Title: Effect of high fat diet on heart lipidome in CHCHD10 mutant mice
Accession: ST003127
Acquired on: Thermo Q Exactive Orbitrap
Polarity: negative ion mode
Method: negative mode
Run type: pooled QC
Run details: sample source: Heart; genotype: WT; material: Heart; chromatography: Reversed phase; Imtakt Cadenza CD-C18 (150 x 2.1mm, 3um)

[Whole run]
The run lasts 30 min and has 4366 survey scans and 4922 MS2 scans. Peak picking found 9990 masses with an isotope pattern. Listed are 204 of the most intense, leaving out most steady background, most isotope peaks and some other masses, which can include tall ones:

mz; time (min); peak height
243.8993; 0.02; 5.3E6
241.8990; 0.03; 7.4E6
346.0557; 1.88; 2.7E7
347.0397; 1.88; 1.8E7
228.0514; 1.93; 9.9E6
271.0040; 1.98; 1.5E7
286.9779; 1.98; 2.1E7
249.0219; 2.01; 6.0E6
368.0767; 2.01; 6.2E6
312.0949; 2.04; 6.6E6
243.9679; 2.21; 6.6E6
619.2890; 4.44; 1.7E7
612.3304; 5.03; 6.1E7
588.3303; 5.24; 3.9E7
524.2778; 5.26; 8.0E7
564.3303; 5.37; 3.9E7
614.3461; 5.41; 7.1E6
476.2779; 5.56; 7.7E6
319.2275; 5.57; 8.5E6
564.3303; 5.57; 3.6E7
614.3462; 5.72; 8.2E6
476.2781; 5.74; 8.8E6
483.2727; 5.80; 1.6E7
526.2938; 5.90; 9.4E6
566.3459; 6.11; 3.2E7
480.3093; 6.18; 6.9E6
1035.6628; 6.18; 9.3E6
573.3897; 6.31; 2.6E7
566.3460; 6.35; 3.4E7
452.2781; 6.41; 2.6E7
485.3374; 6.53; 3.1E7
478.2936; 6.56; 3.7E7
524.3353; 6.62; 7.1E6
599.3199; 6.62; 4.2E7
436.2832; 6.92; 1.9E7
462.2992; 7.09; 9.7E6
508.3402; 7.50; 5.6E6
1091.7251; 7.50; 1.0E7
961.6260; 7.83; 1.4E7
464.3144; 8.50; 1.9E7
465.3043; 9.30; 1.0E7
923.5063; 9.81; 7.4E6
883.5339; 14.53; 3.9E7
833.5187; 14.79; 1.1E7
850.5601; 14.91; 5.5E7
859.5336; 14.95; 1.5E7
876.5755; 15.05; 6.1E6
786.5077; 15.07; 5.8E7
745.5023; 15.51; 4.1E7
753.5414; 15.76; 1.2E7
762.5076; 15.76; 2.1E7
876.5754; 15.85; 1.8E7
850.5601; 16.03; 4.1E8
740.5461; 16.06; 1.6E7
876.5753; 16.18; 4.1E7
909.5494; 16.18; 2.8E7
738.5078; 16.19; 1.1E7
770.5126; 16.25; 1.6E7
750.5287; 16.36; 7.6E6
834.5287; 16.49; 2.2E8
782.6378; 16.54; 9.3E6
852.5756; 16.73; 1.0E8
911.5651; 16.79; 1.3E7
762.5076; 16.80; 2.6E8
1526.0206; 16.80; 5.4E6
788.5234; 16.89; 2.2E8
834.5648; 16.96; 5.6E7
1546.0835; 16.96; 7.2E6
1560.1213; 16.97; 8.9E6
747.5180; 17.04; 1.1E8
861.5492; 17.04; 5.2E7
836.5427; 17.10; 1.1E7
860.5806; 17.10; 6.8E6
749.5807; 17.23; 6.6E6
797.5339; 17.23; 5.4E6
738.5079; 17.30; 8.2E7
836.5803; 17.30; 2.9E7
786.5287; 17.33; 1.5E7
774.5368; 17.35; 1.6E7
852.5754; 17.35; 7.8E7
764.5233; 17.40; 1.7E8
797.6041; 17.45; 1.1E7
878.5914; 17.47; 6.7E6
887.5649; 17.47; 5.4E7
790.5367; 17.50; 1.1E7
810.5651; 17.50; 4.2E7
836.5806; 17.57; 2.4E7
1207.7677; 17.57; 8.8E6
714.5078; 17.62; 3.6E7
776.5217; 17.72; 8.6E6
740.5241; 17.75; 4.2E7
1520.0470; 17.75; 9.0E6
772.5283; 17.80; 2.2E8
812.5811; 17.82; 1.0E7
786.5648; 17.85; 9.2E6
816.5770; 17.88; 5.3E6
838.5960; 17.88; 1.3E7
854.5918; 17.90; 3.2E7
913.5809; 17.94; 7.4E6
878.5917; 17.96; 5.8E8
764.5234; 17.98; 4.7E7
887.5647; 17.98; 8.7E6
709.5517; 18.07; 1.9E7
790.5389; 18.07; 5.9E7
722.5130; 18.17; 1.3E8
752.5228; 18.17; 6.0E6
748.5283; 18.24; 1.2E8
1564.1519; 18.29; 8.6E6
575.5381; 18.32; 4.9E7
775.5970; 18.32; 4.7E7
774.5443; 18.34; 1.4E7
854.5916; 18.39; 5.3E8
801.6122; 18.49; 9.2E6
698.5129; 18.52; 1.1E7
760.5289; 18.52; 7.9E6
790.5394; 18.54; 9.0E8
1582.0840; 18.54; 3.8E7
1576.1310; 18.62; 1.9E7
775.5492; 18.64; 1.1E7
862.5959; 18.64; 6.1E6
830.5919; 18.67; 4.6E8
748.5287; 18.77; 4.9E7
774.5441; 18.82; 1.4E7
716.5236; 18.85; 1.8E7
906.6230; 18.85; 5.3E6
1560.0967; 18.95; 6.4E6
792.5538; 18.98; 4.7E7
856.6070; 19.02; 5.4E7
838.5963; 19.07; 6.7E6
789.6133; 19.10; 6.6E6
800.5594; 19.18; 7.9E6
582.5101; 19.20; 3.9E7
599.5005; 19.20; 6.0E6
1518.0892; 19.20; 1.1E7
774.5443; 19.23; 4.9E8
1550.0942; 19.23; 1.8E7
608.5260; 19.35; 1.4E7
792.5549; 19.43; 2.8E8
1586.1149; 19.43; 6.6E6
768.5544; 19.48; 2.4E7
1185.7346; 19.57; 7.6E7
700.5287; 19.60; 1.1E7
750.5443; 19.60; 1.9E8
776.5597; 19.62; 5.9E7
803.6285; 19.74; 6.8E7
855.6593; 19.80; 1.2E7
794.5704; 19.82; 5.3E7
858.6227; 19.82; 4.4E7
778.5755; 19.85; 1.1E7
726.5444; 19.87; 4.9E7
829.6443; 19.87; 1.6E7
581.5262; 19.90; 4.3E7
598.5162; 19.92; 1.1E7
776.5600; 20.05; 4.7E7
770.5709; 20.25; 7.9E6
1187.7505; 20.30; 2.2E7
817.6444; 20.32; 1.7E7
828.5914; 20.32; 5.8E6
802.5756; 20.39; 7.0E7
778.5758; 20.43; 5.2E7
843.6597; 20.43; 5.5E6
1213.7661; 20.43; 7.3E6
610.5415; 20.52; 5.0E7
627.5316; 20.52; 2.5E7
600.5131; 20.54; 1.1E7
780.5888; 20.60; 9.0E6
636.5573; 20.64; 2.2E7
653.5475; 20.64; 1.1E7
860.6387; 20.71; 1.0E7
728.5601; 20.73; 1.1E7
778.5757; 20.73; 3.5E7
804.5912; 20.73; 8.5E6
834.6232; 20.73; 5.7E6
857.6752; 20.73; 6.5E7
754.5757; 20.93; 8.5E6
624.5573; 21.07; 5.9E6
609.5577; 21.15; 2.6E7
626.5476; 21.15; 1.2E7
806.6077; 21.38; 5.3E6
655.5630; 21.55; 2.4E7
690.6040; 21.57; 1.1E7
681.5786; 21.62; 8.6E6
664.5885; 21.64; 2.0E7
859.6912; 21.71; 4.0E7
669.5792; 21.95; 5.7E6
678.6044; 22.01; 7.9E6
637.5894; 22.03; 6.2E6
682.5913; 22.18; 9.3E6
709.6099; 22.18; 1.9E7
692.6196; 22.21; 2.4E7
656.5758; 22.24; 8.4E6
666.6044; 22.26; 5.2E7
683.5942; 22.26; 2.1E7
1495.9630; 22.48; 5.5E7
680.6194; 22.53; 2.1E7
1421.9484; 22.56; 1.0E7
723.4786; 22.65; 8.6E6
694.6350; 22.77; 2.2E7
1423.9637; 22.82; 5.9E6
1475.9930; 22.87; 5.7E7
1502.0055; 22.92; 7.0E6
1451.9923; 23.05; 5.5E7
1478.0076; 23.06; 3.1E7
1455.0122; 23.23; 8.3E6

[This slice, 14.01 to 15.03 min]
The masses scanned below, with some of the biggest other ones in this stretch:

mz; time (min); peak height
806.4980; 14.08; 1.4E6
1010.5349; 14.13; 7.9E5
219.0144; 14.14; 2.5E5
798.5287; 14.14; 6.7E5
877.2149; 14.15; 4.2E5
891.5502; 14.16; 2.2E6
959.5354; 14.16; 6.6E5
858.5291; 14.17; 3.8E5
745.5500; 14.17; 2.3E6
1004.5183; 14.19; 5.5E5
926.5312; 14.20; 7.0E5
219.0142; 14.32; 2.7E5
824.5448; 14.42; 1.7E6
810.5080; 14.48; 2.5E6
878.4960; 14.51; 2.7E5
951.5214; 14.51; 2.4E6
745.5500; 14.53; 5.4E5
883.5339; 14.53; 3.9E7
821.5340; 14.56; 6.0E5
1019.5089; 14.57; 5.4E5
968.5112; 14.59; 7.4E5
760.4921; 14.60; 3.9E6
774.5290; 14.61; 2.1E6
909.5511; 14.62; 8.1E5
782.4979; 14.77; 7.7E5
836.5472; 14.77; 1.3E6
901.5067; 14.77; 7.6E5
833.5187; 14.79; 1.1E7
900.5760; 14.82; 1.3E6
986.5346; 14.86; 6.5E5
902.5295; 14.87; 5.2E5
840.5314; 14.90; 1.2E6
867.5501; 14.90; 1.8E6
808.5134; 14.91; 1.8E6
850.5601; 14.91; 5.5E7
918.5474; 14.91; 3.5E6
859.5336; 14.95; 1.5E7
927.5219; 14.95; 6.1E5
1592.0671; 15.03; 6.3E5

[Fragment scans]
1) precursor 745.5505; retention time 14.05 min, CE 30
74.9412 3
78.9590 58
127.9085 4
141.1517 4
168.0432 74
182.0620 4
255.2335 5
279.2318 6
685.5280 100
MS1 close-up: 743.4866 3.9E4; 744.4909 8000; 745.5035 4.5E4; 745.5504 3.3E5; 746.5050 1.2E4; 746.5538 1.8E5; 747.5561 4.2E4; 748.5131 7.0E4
sphingomyelin; SM 34:2;O2; C39H77N2O6P; [M+HCOO]-.
Peak formulas, by exact mass:
78.9590 O3P-
168.0432 C4H11NO4P-
255.2335 C16H31O2-
685.5280 C38H74N2O6P-

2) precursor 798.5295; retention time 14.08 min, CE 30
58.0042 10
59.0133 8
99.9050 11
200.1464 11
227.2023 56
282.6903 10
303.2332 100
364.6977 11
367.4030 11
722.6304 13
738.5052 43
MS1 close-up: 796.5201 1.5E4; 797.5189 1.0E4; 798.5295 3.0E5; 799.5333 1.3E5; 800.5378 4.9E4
The fragments point to phosphatidylcholine: PC 14:0_20:4, C42H76NO8P, [M+HCOO]-.
Peak formulas, by exact mass:
59.0133 C2H3O2-
227.2023 C14H27O2-
303.2332 C20H31O2-

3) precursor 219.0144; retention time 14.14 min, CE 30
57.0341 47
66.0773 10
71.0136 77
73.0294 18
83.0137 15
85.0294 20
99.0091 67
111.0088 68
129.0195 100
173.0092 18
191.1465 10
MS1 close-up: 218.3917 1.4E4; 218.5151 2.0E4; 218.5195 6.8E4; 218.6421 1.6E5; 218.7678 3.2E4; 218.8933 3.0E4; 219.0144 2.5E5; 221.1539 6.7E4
Ion formula C7H7O8-; adduct and structure open. Estimated probability 0.99.
Peak formulas, by exact mass:
57.0341 C3H5O-
71.0136 C3H3O2-
73.0294 C3H5O2-
83.0137 C4H3O2-
85.0294 C4H5O2-
99.0091 C4H3O3-
111.0088 C5H3O3-
129.0195 C5H5O4-
173.0092 C6H5O6-

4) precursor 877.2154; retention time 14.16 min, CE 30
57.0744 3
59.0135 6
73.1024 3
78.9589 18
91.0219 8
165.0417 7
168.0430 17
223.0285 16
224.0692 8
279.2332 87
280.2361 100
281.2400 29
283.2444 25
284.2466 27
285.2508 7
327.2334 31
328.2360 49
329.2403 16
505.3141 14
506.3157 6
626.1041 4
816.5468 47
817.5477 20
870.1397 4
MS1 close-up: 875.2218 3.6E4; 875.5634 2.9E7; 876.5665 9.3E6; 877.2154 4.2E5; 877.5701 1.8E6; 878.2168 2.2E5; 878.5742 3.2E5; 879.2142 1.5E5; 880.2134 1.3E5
Formula: undetermined. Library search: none. The spectrum may be mixed.

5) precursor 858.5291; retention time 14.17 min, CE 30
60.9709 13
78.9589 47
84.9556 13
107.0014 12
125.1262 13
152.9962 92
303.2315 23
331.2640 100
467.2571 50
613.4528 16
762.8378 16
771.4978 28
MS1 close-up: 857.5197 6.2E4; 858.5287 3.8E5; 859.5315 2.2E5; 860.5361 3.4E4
Lipid: PS 20:4_22:4 (C48H78NO10P, [M-H]-).
Peak formulas, by exact mass:
78.9589 O3P-
152.9962 C3H6O5P-
331.2640 C22H35O2-
467.2571 C25H40O6P-
771.4978 C45H72O8P-

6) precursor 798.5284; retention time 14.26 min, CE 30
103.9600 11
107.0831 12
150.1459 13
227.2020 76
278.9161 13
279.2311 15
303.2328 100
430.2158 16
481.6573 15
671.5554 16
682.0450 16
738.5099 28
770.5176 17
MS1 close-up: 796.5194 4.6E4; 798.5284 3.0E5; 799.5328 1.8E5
Lipid: PC 14:0_20:4 (C42H76NO8P, [M+HCOO]-). Chain lengths come from the fragments; sn-positions and double-bond positions are open.
Peak formulas, by exact mass:
227.2020 C14H27O2-
303.2328 C20H31O2-
430.2158 C24H33NO4P-
738.5099 C41H73NO8P-

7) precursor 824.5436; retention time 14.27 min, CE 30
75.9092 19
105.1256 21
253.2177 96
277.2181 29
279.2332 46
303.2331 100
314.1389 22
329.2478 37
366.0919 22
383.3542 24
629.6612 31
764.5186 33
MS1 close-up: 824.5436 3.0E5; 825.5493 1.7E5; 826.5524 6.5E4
Ion C45H79NO10P-, likely [M+HCOO]- of C44H78NO8P; structure open. Estimated probability 0.90. Likely class: Glycerophospholipids.
Peak formulas, by exact mass:
253.2177 C16H29O2-
277.2181 C18H29O2-
279.2332 C18H31O2-
303.2331 C20H31O2-
314.1389 C18H20NO4-
329.2478 C22H33O2-

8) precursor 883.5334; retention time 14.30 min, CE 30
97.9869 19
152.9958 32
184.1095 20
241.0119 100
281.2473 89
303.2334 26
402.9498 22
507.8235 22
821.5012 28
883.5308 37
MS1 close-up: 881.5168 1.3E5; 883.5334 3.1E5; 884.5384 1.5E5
The fragments point to phosphatidylinositol: PI 18:1_20:4, C47H81O13P, [M-H]-.
Peak formulas, by exact mass:
152.9958 C3H6O5P-
241.0119 C6H10O8P-
303.2334 C20H31O2-
883.5308 precursor

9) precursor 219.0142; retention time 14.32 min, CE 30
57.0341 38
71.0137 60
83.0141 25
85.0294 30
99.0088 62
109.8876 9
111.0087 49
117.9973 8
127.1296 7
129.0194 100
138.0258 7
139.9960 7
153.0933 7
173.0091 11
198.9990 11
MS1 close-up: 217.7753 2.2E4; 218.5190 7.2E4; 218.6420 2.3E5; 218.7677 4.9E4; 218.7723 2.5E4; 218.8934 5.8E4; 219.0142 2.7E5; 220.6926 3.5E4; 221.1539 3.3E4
Ion formula C7H7O8-; adduct and structure open. Estimated probability 0.99.
Peak formulas, by exact mass:
57.0341 C3H5O-
71.0137 C3H3O2-
83.0141 C4H3O2-
85.0294 C4H5O2-
99.0088 C4H3O3-
111.0087 C5H3O3-
129.0194 C5H5O4-
173.0091 C6H5O6-

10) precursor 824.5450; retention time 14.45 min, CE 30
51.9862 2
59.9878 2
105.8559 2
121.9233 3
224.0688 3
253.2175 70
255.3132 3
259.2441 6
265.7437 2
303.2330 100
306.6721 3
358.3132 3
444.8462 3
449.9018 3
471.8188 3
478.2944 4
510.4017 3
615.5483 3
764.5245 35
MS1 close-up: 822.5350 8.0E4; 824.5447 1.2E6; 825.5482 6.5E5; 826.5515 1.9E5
Lipid: PC 16:1_20:4 (C44H78NO8P, [M+HCOO]-). Double-bond positions are not determined.
Peak formulas, by exact mass:
253.2175 C16H29O2-
303.2330 C20H31O2-
764.5245 C43H75NO8P-

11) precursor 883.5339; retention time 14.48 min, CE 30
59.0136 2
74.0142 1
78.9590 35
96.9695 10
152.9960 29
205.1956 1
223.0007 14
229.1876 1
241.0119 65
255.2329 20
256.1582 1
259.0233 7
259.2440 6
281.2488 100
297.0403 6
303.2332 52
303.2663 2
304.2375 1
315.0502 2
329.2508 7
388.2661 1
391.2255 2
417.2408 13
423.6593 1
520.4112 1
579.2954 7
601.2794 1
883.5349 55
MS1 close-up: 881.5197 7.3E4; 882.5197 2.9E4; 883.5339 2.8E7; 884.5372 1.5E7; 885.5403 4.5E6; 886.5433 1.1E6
The fragments point to phosphatidylinositol: PI 18:1_20:4, C47H81O13P, [M-H]-.
Peak formulas, by exact mass:
78.9590 O3P-
96.9695 H2O4P-
152.9960 C3H6O5P-
223.0007 C6H8O7P-
241.0119 C6H10O8P-
255.2329 C16H31O2-
259.0233 C6H12O9P-
259.2440 C19H31-
281.2488 C18H33O2-
297.0403 C16H9O6-
303.2332 C20H31O2-
417.2408 C21H38O6P-
579.2954 C27H48O11P-
883.5349 precursor

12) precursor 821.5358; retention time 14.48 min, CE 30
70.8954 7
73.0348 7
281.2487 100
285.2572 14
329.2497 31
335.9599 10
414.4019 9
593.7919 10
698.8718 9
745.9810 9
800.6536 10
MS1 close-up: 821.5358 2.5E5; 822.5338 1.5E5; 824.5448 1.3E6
Ion formula probably C46H78O10P-. Estimated probability 0.81. Likely class: Glycerophospholipids. This scan alone may not settle the call.
Peak formulas, by exact mass:
281.2487 C18H33O2-

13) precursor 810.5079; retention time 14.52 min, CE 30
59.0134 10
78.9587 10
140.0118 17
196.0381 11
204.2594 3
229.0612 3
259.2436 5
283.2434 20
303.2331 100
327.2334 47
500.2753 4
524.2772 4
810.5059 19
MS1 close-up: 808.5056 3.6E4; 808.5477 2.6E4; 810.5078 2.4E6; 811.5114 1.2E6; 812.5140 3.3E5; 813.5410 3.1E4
Level 3: PE 20:4_22:6 | C47H74NO8P | [M-H]-.
Peak formulas, by exact mass:
59.0134 C2H3O2-
78.9587 O3P-
140.0118 C2H7NO4P-
196.0381 C5H11NO5P-
259.2436 C19H31-
283.2434 C21H31-
303.2331 C20H31O2-
327.2334 C22H31O2-
524.2772 C27H43NO7P-
810.5059 precursor

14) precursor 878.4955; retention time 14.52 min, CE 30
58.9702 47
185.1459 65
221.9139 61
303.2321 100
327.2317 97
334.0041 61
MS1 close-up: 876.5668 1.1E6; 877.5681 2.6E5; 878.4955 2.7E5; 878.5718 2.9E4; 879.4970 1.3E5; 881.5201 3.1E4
Appears at about the same time as scan 13, and together they fit one molecule, C47H74NO8P, as [M-H]- there and [M-H+HCOONa]- here. A weak lead: PE 42:10, C47H74NO8P, [M-H+HCOONa]-. This ion alone may not settle the call. Estimated probability 0.56.
Peak formulas, by exact mass:
303.2321 C20H31O2-

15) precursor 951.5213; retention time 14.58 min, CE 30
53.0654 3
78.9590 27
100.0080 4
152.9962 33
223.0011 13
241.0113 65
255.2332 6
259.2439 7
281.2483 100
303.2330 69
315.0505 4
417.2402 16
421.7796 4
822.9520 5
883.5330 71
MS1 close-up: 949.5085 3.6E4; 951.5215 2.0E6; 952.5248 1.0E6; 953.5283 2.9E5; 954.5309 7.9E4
This mass peaks at the same time as that of scan 8, and together they fit one molecule, C47H81O13P, as [M-H]- there and [M-H+HCOONa]- here. Lipid PI 38:5 (C47H81O13P, [M-H+HCOONa]-); chains and positions are not fixed. This ion alone may not settle the call. Estimated probability 0.90.
Peak formulas, by exact mass:
78.9590 O3P-
255.2332 C16H31O2-
259.2439 C19H31-
281.2483 C18H33O2-
303.2330 C20H31O2-

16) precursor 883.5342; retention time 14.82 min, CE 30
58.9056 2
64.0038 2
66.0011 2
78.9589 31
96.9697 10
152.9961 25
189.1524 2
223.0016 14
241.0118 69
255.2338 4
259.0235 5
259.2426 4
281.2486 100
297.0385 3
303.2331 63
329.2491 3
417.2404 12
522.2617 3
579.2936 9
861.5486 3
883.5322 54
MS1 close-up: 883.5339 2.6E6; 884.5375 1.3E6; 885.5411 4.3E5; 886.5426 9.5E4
[M-H]- of PI 18:1_20:4, C47H81O13P (rule-based lipid annotation).
Peak formulas, by exact mass:
78.9589 O3P-
96.9697 H2O4P-
152.9961 C3H6O5P-
223.0016 C6H8O7P-
241.0118 C6H10O8P-
281.2486 C18H33O2-
303.2331 C20H31O2-
417.2404 C21H38O6P-
579.2936 C27H48O11P-
883.5322 precursor

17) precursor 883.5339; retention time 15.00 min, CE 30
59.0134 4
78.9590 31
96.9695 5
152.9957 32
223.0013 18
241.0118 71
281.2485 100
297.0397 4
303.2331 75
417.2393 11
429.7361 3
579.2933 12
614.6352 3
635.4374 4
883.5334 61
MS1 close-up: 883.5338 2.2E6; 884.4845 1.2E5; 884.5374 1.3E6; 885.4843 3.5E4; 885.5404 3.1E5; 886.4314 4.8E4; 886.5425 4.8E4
Fragments are those of a phosphatidylinositol. Mass fits PI 18:1_20:4, C47H81O13P, as [M-H]-.
Peak formulas, by exact mass:
78.9590 O3P-
96.9695 H2O4P-
152.9957 C3H6O5P-
223.0013 C6H8O7P-
241.0118 C6H10O8P-
281.2485 C18H33O2-
297.0397 C16H9O6-
303.2331 C20H31O2-
579.2933 C27H48O11P-
883.5334 precursor

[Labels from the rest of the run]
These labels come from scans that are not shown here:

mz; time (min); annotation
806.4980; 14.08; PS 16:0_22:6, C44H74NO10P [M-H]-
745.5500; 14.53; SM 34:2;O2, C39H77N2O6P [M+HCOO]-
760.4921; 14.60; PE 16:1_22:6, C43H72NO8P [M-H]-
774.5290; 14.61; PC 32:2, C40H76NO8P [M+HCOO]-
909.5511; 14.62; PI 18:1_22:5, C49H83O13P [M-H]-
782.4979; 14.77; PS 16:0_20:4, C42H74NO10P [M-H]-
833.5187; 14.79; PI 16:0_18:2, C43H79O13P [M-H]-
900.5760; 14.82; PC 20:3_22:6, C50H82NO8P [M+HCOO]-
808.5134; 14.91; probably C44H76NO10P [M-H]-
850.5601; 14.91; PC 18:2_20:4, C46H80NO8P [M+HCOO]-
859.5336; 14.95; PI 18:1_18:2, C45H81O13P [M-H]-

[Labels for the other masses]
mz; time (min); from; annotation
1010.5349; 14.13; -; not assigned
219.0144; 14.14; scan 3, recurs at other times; C7H7O8- (perhaps background, or a peak's tail)
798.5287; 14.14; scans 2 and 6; PC 14:0_20:4, C42H76NO8P [M+HCOO]-
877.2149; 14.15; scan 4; not assigned
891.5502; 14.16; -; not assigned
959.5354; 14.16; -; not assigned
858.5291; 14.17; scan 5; PS 20:4_22:4, C48H78NO10P [M-H]-
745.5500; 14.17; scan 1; SM 34:2;O2, C39H77N2O6P [M+HCOO]-
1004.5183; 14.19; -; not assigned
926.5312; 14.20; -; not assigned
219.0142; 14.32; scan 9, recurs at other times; C7H7O8- (perhaps background, or a peak's tail)
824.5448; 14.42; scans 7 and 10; PC 16:1_20:4, C44H78NO8P [M+HCOO]-
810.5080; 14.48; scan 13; PE 20:4_22:6, C47H74NO8P [M-H]-
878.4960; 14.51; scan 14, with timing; probably [M-H+HCOONa]- of the molecule that gives 810.5080 (PE 20:4_22:6)
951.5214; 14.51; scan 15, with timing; probably [M-H+HCOONa]- of the molecule that gives 883.5339 (PI 18:1_20:4)
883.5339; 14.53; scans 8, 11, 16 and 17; PI 18:1_20:4, C47H81O13P [M-H]-
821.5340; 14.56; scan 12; tentatively C46H78O10P-
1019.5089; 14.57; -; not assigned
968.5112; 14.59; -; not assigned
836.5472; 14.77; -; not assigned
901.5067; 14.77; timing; probably [M-H+HCOONa]- of the molecule that gives 833.5187 (PI 16:0_18:2)
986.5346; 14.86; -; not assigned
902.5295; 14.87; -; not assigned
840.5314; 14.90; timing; probably [M+Cl]- of the molecule that gives 850.5601 (PC 18:2_20:4)
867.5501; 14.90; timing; probably [M+NO3]- of the molecule that gives 850.5601 (PC 18:2_20:4)
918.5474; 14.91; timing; probably [M+HCOO+HCOONa]- of the molecule that gives 850.5601 (PC 18:2_20:4)
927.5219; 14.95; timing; probably [M-H+HCOONa]- of the molecule that gives 859.5336 (PI 18:1_18:2)
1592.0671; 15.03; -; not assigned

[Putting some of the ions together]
- At 14.48 min, 2 masses probably come from one molecule, PE 20:4_22:6 (C47H74NO8P): 810.5080 [M-H]- and 878.4960 [M-H+HCOONa]-.
- At 14.53 min, 2 masses probably come from one molecule, PI 18:1_20:4 (C47H81O13P): 883.5339 [M-H]- and 951.5214 [M-H+HCOONa]-.
- At 14.79 min, 2 masses probably come from one molecule, PI 16:0_18:2 (C43H79O13P): 833.5187 [M-H]- and 901.5067 [M-H+HCOONa]-.
- At 14.91 min, 4 masses probably come from one molecule, PC 18:2_20:4 (C46H80NO8P): 850.5601 [M+HCOO]-, 840.5314 [M+Cl]-, 867.5501 [M+NO3]- and 918.5474 [M+HCOO+HCOONa]-.
- At 14.95 min, 2 masses probably come from one molecule, PI 18:1_18:2 (C45H81O13P): 859.5336 [M-H]- and 927.5219 [M-H+HCOONa]-.